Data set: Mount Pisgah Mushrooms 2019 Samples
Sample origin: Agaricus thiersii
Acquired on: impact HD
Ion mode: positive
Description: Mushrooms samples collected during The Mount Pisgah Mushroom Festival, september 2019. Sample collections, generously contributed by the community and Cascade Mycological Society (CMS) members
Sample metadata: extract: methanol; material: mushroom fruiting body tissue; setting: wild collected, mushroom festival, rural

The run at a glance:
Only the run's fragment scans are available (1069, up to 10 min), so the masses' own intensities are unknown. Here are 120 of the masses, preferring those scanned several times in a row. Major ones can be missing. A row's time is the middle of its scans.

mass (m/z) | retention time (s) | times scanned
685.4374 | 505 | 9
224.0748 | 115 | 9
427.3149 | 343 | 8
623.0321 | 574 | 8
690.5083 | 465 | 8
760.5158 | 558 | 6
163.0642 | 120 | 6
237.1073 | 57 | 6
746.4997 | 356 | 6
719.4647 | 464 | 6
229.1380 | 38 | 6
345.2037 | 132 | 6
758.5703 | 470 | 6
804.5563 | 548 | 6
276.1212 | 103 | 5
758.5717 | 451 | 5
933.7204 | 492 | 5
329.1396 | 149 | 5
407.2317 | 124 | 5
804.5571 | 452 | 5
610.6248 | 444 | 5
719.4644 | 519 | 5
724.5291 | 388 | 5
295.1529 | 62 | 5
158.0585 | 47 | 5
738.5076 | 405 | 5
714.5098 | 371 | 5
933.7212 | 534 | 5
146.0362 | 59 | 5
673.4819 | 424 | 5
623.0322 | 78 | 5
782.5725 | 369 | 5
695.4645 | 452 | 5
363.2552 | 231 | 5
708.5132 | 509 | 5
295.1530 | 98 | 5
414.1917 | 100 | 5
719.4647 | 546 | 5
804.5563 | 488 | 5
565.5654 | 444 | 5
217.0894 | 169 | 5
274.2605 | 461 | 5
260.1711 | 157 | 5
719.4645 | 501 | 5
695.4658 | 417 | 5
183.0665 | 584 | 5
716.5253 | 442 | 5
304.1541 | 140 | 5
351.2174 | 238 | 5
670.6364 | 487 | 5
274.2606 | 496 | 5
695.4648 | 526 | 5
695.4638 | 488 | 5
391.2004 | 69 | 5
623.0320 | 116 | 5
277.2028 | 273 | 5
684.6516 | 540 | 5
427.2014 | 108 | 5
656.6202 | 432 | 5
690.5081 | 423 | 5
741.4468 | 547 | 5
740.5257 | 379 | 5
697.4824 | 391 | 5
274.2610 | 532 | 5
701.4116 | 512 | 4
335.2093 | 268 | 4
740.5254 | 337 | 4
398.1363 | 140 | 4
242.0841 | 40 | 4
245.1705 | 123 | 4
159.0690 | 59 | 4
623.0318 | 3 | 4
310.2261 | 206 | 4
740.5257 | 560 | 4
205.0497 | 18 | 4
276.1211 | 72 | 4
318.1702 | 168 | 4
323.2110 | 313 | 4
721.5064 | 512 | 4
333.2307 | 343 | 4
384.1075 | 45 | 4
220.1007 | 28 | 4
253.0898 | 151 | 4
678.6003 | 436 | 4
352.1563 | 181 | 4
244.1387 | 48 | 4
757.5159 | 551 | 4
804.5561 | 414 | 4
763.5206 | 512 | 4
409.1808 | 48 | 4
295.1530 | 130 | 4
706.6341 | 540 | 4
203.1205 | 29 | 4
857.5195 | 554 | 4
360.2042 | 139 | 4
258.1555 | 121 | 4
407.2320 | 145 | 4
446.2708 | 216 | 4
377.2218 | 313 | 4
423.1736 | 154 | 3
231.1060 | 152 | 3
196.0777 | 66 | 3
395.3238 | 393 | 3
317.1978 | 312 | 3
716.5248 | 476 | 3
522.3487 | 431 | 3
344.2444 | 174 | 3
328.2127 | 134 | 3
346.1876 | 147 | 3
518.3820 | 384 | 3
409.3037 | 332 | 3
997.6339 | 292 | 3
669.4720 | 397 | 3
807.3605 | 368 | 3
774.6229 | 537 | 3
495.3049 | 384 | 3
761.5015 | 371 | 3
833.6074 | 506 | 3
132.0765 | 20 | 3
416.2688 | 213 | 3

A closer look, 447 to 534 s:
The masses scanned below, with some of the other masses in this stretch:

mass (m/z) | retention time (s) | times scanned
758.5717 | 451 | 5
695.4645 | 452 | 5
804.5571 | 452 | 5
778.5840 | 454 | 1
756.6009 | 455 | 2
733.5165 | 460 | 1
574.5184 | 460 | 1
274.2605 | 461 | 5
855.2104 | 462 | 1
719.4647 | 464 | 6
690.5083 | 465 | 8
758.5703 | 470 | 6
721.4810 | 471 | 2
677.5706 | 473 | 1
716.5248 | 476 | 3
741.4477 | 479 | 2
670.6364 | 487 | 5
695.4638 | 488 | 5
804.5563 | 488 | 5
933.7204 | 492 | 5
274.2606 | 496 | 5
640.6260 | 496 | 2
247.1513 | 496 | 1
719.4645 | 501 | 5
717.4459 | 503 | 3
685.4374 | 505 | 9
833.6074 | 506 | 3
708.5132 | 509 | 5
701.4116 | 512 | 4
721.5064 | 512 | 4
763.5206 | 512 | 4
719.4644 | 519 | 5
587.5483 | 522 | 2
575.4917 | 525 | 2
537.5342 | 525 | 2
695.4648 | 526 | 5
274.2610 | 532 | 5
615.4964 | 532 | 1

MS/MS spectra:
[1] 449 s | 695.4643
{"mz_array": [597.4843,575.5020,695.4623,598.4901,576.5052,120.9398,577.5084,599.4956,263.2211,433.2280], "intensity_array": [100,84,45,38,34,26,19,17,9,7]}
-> Likely the lipid PA 34:2 (C37H69O8P, [M+Na]+). This scan alone may not settle the call. (p = 0.85).
Annotated peaks:
263.2211 C14H31O4+
575.5020 C35H68NaO4+
597.4843 C37H66NaO4+ loss of H3PO4
695.4623 precursor

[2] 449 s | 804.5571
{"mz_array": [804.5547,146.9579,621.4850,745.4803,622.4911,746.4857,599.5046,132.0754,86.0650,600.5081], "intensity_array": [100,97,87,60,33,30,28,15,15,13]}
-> Ion formula probably C44H80NNaO8P+. This scan alone may not settle the call. (p = 0.64).
Annotated peaks:
599.5046 C39H67O4+
745.4803 C41H71NaO8P+ loss of C3H9N
746.4857 C41H72NaO8P+•
804.5547 precursor

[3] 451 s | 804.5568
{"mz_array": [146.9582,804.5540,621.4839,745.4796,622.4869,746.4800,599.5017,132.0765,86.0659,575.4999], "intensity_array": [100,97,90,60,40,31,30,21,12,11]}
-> Ion formula probably C44H80NNaO8P+. This scan alone may not settle the call. (p = 0.68).
Annotated peaks:
575.4999 C35H68NaO4+
745.4796 C41H71NaO8P+ loss of C3H9N
804.5540 precursor

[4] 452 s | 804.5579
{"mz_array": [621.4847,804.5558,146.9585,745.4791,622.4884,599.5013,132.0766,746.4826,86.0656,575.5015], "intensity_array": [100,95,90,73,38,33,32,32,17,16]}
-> A weak lead: PC 36:4, C44H80NO8P, [M+Na]+. This scan alone may not settle the call. (p = 0.54).
Annotated peaks:
745.4791 C41H71NaO8P+ loss of C3H9N
804.5558 precursor

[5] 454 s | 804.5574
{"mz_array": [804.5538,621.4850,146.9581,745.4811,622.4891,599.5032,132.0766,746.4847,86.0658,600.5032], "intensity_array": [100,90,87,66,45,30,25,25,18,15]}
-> A weak lead: PC 36:4, C44H80NO8P, [M+Na]+. This scan alone may not settle the call. (p = 0.51).
Annotated peaks:
745.4811 C41H71NaO8P+ loss of C3H9N
804.5538 precursor

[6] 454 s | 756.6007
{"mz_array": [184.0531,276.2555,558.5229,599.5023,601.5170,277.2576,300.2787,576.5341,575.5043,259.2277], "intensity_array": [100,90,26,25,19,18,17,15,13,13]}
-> Ion formula probably C43H82NO9+. This scan alone may not settle the call.

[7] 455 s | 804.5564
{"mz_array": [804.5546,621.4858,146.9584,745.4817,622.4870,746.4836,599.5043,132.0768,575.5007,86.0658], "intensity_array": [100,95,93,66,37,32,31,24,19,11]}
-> A weak lead: PC 36:4, C44H80NO8P, [M+Na]+. This scan alone may not settle the call. (p = 0.52).
Annotated peaks:
599.5043 C39H67O4+
745.4817 C41H71NaO8P+ loss of C3H9N
804.5546 precursor

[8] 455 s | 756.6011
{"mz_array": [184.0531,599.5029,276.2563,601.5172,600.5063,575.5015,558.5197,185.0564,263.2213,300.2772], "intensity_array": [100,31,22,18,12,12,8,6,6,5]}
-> Ion formula probably C43H82NO9+. This scan alone may not settle the call.

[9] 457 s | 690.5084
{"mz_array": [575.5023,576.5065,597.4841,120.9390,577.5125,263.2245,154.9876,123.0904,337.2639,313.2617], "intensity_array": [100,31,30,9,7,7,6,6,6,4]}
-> Ion formula probably C37H73NO8P+. (p = 0.73).
Annotated peaks:
597.4841 C32H70O7P+ loss of C5H3NO

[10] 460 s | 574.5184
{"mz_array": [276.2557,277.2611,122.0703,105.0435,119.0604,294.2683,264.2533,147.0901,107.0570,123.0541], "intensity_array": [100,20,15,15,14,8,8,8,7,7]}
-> By mass alone: 119.0604 C7H7N2+. Formula: undetermined. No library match.

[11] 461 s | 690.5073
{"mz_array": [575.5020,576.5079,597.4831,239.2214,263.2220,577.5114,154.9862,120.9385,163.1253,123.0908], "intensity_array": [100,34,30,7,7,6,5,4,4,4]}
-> Ion formula probably C37H73NO8P+. (p = 0.73).
Annotated peaks:
263.2220 C14H31O4+
597.4831 C32H70O7P+ loss of C5H3NO

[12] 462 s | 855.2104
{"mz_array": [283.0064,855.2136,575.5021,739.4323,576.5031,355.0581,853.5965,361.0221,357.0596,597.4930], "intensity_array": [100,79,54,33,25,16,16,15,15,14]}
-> Ion formula probably C42H40NaO18+. This scan alone may not settle the call.

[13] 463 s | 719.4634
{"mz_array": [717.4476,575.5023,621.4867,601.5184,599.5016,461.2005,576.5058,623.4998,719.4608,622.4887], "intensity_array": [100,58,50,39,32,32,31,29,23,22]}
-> Ion formula probably C39H69NaO8P+.

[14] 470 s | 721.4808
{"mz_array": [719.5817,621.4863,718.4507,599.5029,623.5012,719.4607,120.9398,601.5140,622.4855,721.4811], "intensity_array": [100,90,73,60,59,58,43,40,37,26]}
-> Ion formula probably C39H71NaO8P+.

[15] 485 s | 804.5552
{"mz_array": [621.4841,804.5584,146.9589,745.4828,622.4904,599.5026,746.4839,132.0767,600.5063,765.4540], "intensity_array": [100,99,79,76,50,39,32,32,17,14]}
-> Mass differences fit C3H9N to 745.4828. Formula: undetermined. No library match.

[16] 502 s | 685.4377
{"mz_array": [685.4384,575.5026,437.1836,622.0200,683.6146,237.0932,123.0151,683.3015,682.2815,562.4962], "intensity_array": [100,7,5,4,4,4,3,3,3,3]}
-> Ion formula probably C42H63NaO4P+. This ion alone may not settle the call.

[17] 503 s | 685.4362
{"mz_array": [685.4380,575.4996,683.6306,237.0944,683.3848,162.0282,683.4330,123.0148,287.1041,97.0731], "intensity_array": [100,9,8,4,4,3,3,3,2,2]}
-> Ion formula probably C42H63NaO4P+. This ion alone may not settle the call.

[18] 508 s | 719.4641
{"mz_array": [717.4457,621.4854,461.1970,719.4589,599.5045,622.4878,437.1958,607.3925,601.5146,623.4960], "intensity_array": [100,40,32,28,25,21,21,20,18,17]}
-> Ion formula probably C39H69NaO8P+.

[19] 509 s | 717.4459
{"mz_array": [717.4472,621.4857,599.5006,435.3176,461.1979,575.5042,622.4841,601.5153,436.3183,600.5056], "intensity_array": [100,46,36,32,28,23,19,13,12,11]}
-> Ion formula probably C39H67NaO8P+. This scan alone may not settle the call.

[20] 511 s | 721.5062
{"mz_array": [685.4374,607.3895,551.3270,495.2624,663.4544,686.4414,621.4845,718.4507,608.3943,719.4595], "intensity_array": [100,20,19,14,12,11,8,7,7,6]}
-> Ion formula probably C44H70N2O4P+. This ion alone may not settle the call. Much of the strong signal is not assigned to this ion.

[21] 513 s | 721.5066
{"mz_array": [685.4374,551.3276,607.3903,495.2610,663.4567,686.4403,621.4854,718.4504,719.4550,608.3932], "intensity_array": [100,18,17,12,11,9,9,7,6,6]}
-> Ion formula probably C44H70N2O4P+. This ion alone may not settle the call. Much of the strong signal is not assigned to this ion.

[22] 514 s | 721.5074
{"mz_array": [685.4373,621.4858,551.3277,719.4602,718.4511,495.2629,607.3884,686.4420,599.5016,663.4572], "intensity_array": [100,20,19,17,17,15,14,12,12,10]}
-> Ion formula probably C44H70N2O4P+. This ion alone may not settle the call. Much of the strong signal is not assigned to this ion.

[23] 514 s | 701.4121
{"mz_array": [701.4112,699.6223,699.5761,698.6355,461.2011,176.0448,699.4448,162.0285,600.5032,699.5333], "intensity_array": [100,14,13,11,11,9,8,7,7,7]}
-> Ion formula probably C42H63KO4P+. This ion alone may not settle the call.

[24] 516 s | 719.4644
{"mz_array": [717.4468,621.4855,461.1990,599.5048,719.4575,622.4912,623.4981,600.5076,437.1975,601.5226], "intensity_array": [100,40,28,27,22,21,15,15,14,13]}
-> Ion formula probably C39H69NaO8P+.

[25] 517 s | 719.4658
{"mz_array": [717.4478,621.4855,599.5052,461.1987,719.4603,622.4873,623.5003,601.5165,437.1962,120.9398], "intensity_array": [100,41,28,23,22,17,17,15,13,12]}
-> Ion formula probably C39H69NaO8P+.

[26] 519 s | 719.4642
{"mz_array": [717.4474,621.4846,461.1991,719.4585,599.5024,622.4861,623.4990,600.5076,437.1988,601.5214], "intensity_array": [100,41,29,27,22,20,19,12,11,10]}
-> Ion formula probably C39H69NaO8P+.

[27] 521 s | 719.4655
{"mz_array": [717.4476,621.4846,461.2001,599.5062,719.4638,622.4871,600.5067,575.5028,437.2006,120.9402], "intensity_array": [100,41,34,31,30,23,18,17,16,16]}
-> Ion formula probably C39H69NaO8P+.

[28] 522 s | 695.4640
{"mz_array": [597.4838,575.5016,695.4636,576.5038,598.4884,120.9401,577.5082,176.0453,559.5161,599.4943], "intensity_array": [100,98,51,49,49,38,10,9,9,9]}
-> Likely the lipid PA 34:2 (C37H69O8P, [M+Na]+). (p = 0.88).
Annotated peaks:
575.5016 C35H68NaO4+
597.4838 C37H66NaO4+ loss of H3PO4
695.4636 precursor

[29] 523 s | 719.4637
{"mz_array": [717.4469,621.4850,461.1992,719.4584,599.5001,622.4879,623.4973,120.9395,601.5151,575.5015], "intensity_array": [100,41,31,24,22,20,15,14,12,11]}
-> Ion formula probably C39H69NaO8P+.

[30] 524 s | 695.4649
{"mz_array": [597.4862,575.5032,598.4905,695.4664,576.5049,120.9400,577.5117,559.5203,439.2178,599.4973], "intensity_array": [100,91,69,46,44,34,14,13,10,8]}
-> Likely the lipid PA 34:2 (C37H69O8P, [M+Na]+). (p = 0.89).
Annotated peaks:
575.5032 C35H68NaO4+
597.4862 C37H66NaO4+ loss of H3PO4
598.4905 C37H67NaO4+•
695.4664 precursor

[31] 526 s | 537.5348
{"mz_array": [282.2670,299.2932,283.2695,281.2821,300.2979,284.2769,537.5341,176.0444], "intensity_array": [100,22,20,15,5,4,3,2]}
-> Formula candidates: C34H69N2O2+ 0.14. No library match.

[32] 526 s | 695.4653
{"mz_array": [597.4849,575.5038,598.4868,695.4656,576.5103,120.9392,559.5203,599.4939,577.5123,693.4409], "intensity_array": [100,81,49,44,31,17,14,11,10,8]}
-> Likely the lipid PA 34:2 (C37H69O8P, [M+Na]+). (p = 0.88).
Annotated peaks:
575.5038 C35H68NaO4+
597.4849 C37H66NaO4+ loss of H3PO4
695.4656 precursor

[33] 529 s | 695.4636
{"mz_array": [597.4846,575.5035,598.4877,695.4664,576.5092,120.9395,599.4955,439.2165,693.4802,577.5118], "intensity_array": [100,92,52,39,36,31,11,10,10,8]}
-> Likely the lipid PA 34:2 (C37H69O8P, [M+Na]+). (p = 0.88).
Annotated peaks:
575.5035 C35H68NaO4+
597.4846 C37H66NaO4+ loss of H3PO4
695.4664 precursor

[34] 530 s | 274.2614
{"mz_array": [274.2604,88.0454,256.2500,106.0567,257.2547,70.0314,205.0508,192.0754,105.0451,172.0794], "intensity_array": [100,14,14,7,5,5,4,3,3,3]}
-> Mass differences fit H2O to 256.2500. Formula: undetermined. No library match.

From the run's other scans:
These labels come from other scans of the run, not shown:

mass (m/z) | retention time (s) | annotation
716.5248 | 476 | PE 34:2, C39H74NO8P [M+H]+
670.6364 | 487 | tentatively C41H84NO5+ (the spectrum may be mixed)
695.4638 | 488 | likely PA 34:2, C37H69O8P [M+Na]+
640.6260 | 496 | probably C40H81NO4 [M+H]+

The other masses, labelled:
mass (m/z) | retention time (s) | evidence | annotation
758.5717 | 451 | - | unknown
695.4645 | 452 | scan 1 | likely PA 34:2, C37H69O8P [M+Na]+
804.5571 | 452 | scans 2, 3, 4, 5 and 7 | tentatively PC 36:4, C44H80NO8P [M+Na]+
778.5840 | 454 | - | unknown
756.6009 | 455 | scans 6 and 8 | tentatively C43H82NO9+
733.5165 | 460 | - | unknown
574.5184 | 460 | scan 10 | unknown
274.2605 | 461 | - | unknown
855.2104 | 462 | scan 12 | tentatively C42H40NaO18+
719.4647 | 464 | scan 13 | tentatively C39H69NaO8P+
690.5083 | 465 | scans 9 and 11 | tentatively C37H73NO8P+
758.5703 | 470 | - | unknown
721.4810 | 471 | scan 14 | tentatively C39H71NaO8P+
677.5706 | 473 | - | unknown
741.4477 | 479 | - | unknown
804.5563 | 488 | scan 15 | unknown
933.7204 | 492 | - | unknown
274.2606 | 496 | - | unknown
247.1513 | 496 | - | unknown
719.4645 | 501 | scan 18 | tentatively C39H69NaO8P+
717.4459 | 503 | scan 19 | tentatively C39H67NaO8P+
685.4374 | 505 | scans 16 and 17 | tentatively C42H63NaO4P+
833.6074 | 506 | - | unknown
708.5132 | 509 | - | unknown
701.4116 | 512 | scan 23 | tentatively C42H63KO4P+
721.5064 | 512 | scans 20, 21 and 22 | tentatively C44H70N2O4P+ (the spectrum may be mixed)
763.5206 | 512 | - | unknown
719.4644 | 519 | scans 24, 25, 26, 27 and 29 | tentatively C39H69NaO8P+
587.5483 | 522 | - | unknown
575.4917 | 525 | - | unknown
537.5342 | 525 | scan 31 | unknown
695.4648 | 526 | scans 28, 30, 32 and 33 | likely PA 34:2, C37H69O8P [M+Na]+
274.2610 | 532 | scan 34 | unknown
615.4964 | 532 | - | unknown